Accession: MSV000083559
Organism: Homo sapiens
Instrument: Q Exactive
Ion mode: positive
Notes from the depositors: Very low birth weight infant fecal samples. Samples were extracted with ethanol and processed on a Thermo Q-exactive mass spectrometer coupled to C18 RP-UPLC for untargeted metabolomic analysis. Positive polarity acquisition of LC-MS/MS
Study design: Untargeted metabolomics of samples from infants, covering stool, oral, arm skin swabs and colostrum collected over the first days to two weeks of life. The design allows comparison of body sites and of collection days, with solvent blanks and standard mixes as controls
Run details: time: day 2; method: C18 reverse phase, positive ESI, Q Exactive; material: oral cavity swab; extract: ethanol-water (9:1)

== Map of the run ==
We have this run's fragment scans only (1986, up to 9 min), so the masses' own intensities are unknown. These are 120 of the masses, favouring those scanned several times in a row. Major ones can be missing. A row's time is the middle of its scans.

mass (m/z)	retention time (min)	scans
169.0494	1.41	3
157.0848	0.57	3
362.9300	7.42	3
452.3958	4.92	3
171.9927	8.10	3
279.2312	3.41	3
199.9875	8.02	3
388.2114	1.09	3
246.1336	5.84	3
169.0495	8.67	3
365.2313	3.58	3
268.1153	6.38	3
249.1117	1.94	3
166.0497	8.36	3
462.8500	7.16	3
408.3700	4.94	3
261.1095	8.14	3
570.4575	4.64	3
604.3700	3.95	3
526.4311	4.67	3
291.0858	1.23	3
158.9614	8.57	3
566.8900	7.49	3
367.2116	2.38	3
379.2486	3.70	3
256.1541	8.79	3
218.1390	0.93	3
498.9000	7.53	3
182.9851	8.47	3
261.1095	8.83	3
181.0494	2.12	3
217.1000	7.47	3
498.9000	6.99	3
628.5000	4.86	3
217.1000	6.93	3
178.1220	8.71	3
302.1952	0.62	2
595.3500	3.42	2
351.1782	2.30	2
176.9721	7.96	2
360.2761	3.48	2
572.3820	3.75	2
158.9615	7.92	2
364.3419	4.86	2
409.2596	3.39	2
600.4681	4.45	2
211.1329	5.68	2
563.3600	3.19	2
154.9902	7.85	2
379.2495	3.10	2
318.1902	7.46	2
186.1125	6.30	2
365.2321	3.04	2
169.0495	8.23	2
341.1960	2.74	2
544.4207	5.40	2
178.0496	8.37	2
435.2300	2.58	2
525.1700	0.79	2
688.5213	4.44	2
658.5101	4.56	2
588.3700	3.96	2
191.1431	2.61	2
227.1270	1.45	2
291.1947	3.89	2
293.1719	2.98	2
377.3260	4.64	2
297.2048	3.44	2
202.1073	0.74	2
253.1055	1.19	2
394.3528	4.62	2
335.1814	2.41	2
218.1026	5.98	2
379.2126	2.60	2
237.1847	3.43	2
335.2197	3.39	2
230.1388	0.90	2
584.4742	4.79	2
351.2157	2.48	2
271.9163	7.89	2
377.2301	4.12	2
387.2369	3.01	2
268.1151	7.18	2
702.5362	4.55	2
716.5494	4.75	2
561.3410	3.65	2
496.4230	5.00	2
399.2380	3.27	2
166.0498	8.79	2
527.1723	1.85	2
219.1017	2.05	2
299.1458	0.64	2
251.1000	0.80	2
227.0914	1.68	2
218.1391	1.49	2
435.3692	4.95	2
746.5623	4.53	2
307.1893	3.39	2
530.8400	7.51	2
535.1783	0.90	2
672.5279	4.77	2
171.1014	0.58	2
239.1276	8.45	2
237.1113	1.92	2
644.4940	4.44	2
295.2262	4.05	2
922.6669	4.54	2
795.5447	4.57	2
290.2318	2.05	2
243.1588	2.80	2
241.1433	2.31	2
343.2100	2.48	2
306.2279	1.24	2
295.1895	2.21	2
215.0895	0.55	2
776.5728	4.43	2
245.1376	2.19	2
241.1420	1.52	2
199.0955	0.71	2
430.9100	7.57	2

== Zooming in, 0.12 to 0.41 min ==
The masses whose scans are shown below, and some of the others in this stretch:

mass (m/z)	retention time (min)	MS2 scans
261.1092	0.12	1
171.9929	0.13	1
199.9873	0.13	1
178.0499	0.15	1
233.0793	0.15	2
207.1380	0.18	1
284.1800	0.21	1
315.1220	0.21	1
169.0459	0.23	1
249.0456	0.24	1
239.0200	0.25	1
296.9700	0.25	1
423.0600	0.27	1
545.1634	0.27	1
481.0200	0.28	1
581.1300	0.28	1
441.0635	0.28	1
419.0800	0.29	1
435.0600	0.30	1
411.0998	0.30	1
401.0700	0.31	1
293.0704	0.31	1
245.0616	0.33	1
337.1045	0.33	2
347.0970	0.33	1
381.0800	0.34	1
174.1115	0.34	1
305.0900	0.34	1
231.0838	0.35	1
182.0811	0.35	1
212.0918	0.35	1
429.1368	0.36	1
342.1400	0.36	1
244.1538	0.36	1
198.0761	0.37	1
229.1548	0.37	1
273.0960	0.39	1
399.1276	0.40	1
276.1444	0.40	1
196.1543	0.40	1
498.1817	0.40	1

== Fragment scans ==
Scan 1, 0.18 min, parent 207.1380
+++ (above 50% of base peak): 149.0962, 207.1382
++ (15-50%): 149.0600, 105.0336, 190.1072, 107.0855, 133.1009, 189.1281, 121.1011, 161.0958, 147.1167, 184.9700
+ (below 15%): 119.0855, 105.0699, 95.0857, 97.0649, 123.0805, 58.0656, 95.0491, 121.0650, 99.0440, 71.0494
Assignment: C13H19O2+; most likely C13H18O2 as [M+H]+. No structure assigned. Estimated probability 0.87.
Annotated peaks:
207.1382 C13H19O2+ precursor
189.1281 C13H17O+ loss of H2O
161.0958 C11H13O+ loss of C2H6O
149.0962 C10H13O+ loss of C3H6O
149.0600 C9H9O2+ loss of C4H10
147.1167 C11H15+ loss of C2H4O2
133.1009 C10H13+ loss of C3H6O2
121.0650 C8H9O+ loss of C5H10O
119.0855 C9H11+ loss of C4H8O2
107.0855 C8H11+
105.0699 C8H9+
105.0336 C7H5O+
99.0440 C5H7O2+
97.0649 C6H9O+
95.0857 C7H11+
95.0491 C6H7O+
71.0494 C4H7O+

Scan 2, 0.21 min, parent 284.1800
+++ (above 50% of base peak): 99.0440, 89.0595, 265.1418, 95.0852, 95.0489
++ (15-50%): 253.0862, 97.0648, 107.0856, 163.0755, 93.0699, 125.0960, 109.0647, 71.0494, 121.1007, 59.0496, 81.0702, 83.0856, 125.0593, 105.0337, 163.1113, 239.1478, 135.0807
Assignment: Fragments with one fitting formula: 107.0856 C8H11+, 95.0852 C7H11+, 93.0699 C7H9+, 89.0595 C4H9O2+, 83.0856 C6H11+, 81.0702 C6H9+, 59.0496 C3H7O+. Commonly read as 89.0595 (polyethylene glycol unit), though other structures fit.

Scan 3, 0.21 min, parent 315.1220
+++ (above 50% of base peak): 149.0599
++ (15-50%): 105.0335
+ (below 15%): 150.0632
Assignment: Likely Diethylene glycol dibenzoate, O=C(OCCOCCOC(=O)c1ccccc1)c1ccccc1 (C18H18O5, [M+H]+). Estimated probability 0.84.
Possible structures for C18H18O5 [M+H]+ (probability):
Diethylene glycol dibenzoate, O=C(OCCOCCOC(=O)c1ccccc1)c1ccccc1: 0.84
none of these: 0.16
Annotated peaks:
149.0599 C9H9O2+ (piece *CCOC(=O)c1ccccc1)
105.0335 C7H5O+ benzoyl

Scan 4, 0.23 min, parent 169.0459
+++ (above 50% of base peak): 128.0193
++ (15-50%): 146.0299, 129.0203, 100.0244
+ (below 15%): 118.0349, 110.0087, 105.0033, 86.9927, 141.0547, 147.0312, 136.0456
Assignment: Probably not a sample metabolite as such: magnesium adduct ion, MgC5H9N2O3+. Estimated probability 0.93.

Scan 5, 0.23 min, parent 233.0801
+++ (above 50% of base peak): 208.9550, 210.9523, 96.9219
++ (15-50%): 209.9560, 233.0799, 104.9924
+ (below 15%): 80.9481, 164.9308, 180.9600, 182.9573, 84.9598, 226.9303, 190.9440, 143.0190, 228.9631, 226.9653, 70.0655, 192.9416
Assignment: Ion formula probably C11H14NaO4+. Another ion of the same compound would help confirm this. Some main peaks are unassigned, so the spectrum may be mixed.

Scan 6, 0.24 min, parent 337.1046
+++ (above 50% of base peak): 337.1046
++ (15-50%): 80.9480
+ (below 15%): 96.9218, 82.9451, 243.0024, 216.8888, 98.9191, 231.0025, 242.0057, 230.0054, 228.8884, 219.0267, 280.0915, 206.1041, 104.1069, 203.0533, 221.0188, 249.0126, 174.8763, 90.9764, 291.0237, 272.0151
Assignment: Ion formula probably C18H18NaO5+. Another ion of the same compound would help confirm this.

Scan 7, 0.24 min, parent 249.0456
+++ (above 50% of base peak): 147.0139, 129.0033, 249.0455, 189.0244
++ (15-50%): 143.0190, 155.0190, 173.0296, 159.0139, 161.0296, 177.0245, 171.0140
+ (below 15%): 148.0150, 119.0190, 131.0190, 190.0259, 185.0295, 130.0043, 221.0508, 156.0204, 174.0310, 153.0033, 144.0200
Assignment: Mass differences fit C2H4O2 to 189.0244. Candidate ion formulas, none certain: C6H9N4O7+, score 0.17.

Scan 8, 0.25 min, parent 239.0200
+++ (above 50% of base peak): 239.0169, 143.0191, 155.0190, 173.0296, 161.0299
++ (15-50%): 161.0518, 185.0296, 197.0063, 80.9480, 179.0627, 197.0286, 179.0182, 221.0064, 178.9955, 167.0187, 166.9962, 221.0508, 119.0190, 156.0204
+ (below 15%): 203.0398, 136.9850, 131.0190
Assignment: Probably not a sample metabolite as such: calcium adduct ion, CaC13H11S+. Estimated probability 0.69.

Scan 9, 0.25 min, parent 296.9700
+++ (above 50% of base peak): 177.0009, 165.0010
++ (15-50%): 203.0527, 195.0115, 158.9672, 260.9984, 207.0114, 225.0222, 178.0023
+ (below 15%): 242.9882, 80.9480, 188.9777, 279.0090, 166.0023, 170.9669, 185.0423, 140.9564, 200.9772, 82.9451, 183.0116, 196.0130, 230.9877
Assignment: Probably not a sample metabolite as such: calcium adduct ion, CaC5H9N2O8S+. Estimated probability 0.51.

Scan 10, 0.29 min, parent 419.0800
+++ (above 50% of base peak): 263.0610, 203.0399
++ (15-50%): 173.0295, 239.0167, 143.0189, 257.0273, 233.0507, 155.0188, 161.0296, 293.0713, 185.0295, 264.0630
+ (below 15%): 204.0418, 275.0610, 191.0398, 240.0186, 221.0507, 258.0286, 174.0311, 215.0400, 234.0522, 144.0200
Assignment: Mass differences fit C6H10O5 to 257.0273, C6H12O6 to 239.0167.

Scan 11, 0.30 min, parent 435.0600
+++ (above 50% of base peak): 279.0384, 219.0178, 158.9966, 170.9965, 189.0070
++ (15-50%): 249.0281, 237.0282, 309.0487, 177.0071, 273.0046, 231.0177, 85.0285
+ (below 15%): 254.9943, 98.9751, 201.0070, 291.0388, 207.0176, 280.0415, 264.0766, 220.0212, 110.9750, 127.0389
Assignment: Reads as metal adduct ion. Estimated probability 0.52.

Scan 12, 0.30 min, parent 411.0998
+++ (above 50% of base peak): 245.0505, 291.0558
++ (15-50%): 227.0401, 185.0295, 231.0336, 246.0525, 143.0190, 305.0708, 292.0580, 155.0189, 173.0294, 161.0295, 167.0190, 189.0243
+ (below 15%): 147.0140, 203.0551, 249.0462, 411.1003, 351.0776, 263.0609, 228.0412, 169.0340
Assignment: Mass differences fit C2H4O2 to 351.0776, C6H10O5 to 249.0462.

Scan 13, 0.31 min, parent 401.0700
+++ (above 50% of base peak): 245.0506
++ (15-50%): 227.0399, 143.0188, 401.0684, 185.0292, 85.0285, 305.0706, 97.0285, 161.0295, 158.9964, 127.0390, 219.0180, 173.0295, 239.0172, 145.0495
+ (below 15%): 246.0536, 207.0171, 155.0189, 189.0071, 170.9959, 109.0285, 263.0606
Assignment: Mass differences fit C6H10O5 to 239.0172. Fragments with one fitting formula: 85.0285 C4H5O2+. Candidate ion formulas, none certain: C10H18N4O11P+, score 0.17.

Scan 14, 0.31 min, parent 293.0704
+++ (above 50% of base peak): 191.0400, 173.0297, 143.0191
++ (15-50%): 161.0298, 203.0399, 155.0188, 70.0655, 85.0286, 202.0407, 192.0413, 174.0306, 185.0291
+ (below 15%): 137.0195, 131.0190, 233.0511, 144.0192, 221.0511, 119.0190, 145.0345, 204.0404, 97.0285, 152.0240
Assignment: Candidate ion formulas, none certain: C12H13N4O3S+, score 0.52. Top candidate: [M+H]+ of C12H12N4O3S. Assuming C12H13N4O3S+: fragments: 97.0285 C5H5O2+, 85.0286 C4H5O2+, 70.0655 C4H8N+.

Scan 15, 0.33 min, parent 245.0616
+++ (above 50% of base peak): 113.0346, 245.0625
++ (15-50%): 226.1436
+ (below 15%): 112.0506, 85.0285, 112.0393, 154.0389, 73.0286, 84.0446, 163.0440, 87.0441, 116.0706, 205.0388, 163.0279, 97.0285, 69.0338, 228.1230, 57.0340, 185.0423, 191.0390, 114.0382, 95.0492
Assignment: Ion formula probably C8H14NaO7+. A better scan would help confirm this.

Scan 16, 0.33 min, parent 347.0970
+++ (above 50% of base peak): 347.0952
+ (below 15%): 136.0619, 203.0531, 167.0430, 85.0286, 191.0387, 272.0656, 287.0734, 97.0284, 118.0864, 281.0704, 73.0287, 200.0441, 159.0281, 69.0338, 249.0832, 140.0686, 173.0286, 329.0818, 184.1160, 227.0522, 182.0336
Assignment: Ion formula probably C12H20NaO10+. A better scan would help confirm this.

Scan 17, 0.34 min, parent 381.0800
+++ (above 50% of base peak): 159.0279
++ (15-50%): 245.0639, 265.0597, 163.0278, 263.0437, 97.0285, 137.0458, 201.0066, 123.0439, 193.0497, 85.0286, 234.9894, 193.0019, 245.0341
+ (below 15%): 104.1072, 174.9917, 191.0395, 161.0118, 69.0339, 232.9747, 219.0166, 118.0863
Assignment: Ion formula probably C15H18NaO10+. A better scan would help confirm this.

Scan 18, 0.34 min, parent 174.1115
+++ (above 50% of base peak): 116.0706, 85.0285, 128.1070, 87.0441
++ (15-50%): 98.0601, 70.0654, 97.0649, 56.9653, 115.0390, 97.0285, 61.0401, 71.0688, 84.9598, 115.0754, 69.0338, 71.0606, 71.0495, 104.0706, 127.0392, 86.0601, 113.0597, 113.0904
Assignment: C8H16NO3+; most likely C8H15NO3 as [M+H]+. No structure assigned. Estimated probability 0.82.
Annotated peaks:
128.1070 C7H14NO+ loss of CH2O2
116.0706 C5H10NO2+ loss of C3H6O
115.0754 C6H11O2+ loss of C2H5NO
115.0390 C5H7O3+ loss of C3H9N
113.0597 C6H9O2+ loss of C2H7NO
104.0706 C4H10NO2+ loss of C4H6O
98.0601 C5H8NO+ loss of C3H8O2
97.0649 C6H9O+ loss of C2H7NO2
97.0285 C5H5O2+
87.0441 C4H7O2+ loss of C4H9NO
86.0601 C4H8NO+ loss of C4H8O2
85.0285 C4H5O2+ loss of C4H11NO
71.0495 C4H7O+
70.0654 C4H8N+
69.0338 C4H5O+

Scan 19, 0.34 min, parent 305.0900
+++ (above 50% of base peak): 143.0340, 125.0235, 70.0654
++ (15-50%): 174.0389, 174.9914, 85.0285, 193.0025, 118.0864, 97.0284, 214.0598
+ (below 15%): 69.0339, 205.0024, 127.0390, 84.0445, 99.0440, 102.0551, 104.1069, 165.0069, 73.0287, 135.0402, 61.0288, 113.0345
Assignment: Fragments with one fitting formula: 118.0864 C5H12NO2+, 113.0345 C4H5N2O2+, 104.1069 C5H14NO+, 102.0551 C4H8NO2+, 85.0285 C4H5O2+, 84.0445 C4H6NO+, 73.0287 C3H5O2+, 70.0654 C4H8N+, 69.0339 C4H5O+, 61.0288 C2H5O2+. Commonly read as 70.0654 (proline immonium), though other structures fit.

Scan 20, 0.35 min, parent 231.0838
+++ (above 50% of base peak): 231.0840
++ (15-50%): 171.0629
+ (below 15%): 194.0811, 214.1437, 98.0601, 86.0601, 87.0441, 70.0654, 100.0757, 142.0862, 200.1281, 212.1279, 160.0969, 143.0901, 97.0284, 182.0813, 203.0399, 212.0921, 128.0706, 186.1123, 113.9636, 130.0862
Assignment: Mass differences fit C2H4O2 to 171.0629. Fragments with one fitting formula: 87.0441 C4H7O2+, 86.0601 C4H8NO+, 70.0654 C4H8N+. Commonly read as 70.0654 (proline immonium), though other structures fit.

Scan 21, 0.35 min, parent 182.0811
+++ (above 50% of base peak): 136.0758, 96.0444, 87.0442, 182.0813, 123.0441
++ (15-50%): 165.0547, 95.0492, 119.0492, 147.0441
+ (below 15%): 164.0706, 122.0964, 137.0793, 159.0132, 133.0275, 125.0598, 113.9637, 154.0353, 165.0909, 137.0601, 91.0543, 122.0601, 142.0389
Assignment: [M+H]+ of C9H11NO3; best candidate, uncertain: Tyrosine, NC(Cc1ccc(O)cc1)C(=O)O. Estimated probability 0.65.
Possible structures for C9H11NO3 [M+H]+ (probability):
Tyrosine, NC(Cc1ccc(O)cc1)C(=O)O: 0.65
none of these: 0.35
Annotated peaks:
182.0813 C9H12NO3+ precursor
165.0547 C9H9O3+ loss of NH3
164.0706 C9H10NO2+ loss of H2O
147.0441 C9H7O2+ loss of H2O + NH3
137.0601 C8H9O2+ loss of CH3NO
136.0758 C8H10NO+ loss of CH2O2
133.0275 C8H5O2+
125.0598 C7H9O2+ loss of C2H3NO
123.0441 C7H7O2+ loss of C2H5NO
122.0601 C7H8NO+ loss of C2H4O2
119.0492 C8H7O+ loss of CH5NO2
96.0444 C5H6NO+ loss of C4H6O2
95.0492 C6H7O+ loss of C3H5NO2
91.0543 C7H7+ loss of C2H5NO3
87.0442 C4H7O2+ loss of C5H5NO

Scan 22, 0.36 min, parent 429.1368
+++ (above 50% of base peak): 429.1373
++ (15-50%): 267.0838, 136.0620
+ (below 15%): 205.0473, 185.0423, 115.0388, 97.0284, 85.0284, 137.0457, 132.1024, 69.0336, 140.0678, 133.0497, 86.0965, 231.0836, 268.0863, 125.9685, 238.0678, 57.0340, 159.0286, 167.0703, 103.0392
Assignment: Tentatively COc1cc(C(O)C(O)CO)cc(OC)c1OC1OC(CO)C(O)C(O)C1O or a related isomer (C17H26O11, [M+Na]+). Estimated probability 0.50. Likely class: Organooxygen compounds.
Possible structures for C17H26O11 [M+Na]+ (probability):
COc1cc(C(O)C(O)CO)cc(OC)c1OC1OC(CO)C(O)C(O)C1O: 0.41
none of these: 0.59
Annotated peaks:
429.1373 C17H26NaO11+ precursor
267.0838 C11H16NaO6+
231.0836 C8H16NaO6+
205.0473 C9H10NaO4+
185.0423 C6H10NaO5+
167.0703 C9H11O3+
159.0286 C6H7O5+
133.0497 C5H9O4+
115.0388 C5H7O3+
103.0392 C4H7O3+
97.0284 C5H5O2+
85.0284 C4H5O2+
69.0336 C4H5O+
57.0340 C3H5O+

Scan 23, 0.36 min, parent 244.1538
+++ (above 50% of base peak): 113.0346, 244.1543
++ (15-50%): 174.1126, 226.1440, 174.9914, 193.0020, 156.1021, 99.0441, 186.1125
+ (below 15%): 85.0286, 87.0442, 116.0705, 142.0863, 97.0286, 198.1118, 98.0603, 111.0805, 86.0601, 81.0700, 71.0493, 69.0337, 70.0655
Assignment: Ion formula C12H22NO4+; adduct and structure open. A better scan would help confirm this. Estimated probability 0.92.
Annotated peaks:
244.1543 C12H22NO4+ precursor
226.1440 C12H20NO3+ loss of H2O
198.1118 C10H16NO3+ loss of C2H6O
186.1125 C9H16NO3+ loss of C3H6O
174.1126 C8H16NO3+ loss of C4H6O
156.1021 C8H14NO2+ loss of C4H8O2
142.0863 C7H12NO2+
116.0705 C5H10NO2+
111.0805 C7H11O+
99.0441 C5H7O2+
98.0603 C5H8NO+
97.0286 C5H5O2+
87.0442 C4H7O2+
86.0601 C4H8NO+
85.0286 C4H5O2+
81.0700 C6H9+
71.0493 C4H7O+
70.0655 C4H8N+
69.0337 C4H5O+

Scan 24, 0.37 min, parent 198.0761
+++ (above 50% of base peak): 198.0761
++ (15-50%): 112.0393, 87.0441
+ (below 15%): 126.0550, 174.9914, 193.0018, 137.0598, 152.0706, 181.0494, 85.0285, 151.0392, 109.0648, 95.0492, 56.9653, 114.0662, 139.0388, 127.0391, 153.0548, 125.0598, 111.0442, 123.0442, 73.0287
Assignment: Probably not a sample metabolite as such: calcium adduct ion, CaC3H16N3O4+. Estimated probability 0.56.

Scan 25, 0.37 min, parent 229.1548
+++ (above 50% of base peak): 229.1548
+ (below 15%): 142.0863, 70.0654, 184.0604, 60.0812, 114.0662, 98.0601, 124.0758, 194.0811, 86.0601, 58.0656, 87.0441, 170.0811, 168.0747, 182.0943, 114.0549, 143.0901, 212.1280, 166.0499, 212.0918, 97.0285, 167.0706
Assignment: Likely Tmap, CC(C(=O)N1CCCC1C(=O)[O-])[N+](C)(C)C (C11H21N2O3, [M]+). Estimated probability 0.77.
Possible structures for C11H20N2O3 [M]+ (probability):
Tmap, CC(C(=O)N1CCCC1C(=O)[O-])[N+](C)(C)C: 0.77
none of these: 0.23
Annotated peaks:
229.1548 C11H21N2O3+ precursor
212.1280 C11H18NO3+ loss of NH3
170.0811 C8H12NO3+ loss of C3H9N
142.0863 C7H12NO2+ loss of C4H9NO
124.0758 C7H10NO+
114.0549 C5H8NO2+
98.0601 C5H8NO+
97.0285 C5H5O2+
87.0441 C4H7O2+
86.0601 C4H8NO+
70.0654 C4H8N+ pyrrolinium (proline/pyrrolidine immonium)
60.0812 C3H10N+ protonated trimethylamine
58.0656 C3H8N+

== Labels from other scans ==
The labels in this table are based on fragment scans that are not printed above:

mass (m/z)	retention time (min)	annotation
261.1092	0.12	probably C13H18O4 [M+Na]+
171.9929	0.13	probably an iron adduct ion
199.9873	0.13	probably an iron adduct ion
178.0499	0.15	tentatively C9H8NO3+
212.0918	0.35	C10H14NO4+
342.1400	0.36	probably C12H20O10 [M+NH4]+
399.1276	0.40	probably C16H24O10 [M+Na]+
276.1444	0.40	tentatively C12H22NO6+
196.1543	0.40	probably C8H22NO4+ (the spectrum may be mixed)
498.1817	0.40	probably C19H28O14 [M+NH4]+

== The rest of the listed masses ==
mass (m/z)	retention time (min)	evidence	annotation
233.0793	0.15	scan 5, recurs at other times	tentatively C11H14NaO4+ (the spectrum may be mixed) (perhaps background, or a peak's tail)
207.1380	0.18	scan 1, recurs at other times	probably C13H18O2 [M+H]+ (perhaps background, or a peak's tail)
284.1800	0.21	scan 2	unknown
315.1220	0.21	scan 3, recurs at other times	likely Diethylene glycol dibenzoate, C18H18O5 [M+H]+, usually a lab contaminant (perhaps background, or a peak's tail)
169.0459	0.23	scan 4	probably a magnesium adduct ion
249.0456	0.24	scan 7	unknown
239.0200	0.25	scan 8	probably a calcium adduct ion
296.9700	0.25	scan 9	probably a calcium adduct ion
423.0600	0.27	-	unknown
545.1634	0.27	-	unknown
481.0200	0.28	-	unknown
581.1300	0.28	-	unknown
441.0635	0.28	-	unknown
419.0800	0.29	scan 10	unknown
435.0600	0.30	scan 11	probably a metal adduct ion
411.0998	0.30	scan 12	unknown
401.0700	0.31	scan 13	unknown
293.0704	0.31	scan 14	unknown
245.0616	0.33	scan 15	tentatively C8H14NaO7+
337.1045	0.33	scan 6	tentatively C18H18NaO5+
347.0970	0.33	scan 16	tentatively C12H20NaO10+
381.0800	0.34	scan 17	tentatively C15H18NaO10+
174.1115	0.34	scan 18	probably C8H15NO3 [M+H]+
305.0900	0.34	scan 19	unknown
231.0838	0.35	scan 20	unknown
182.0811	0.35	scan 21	tentatively Tyrosine, C9H11NO3 [M+H]+
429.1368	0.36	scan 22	tentatively COc1cc(C(O)C(O)CO)cc(OC)c1OC1OC(CO)C(O)C(O)C1O or an isomer, C17H26O11 [M+Na]+
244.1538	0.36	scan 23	probably C12H22NO4+
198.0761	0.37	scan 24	probably a calcium adduct ion
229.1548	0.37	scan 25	likely Tmap, C11H21N2O3 [M]+
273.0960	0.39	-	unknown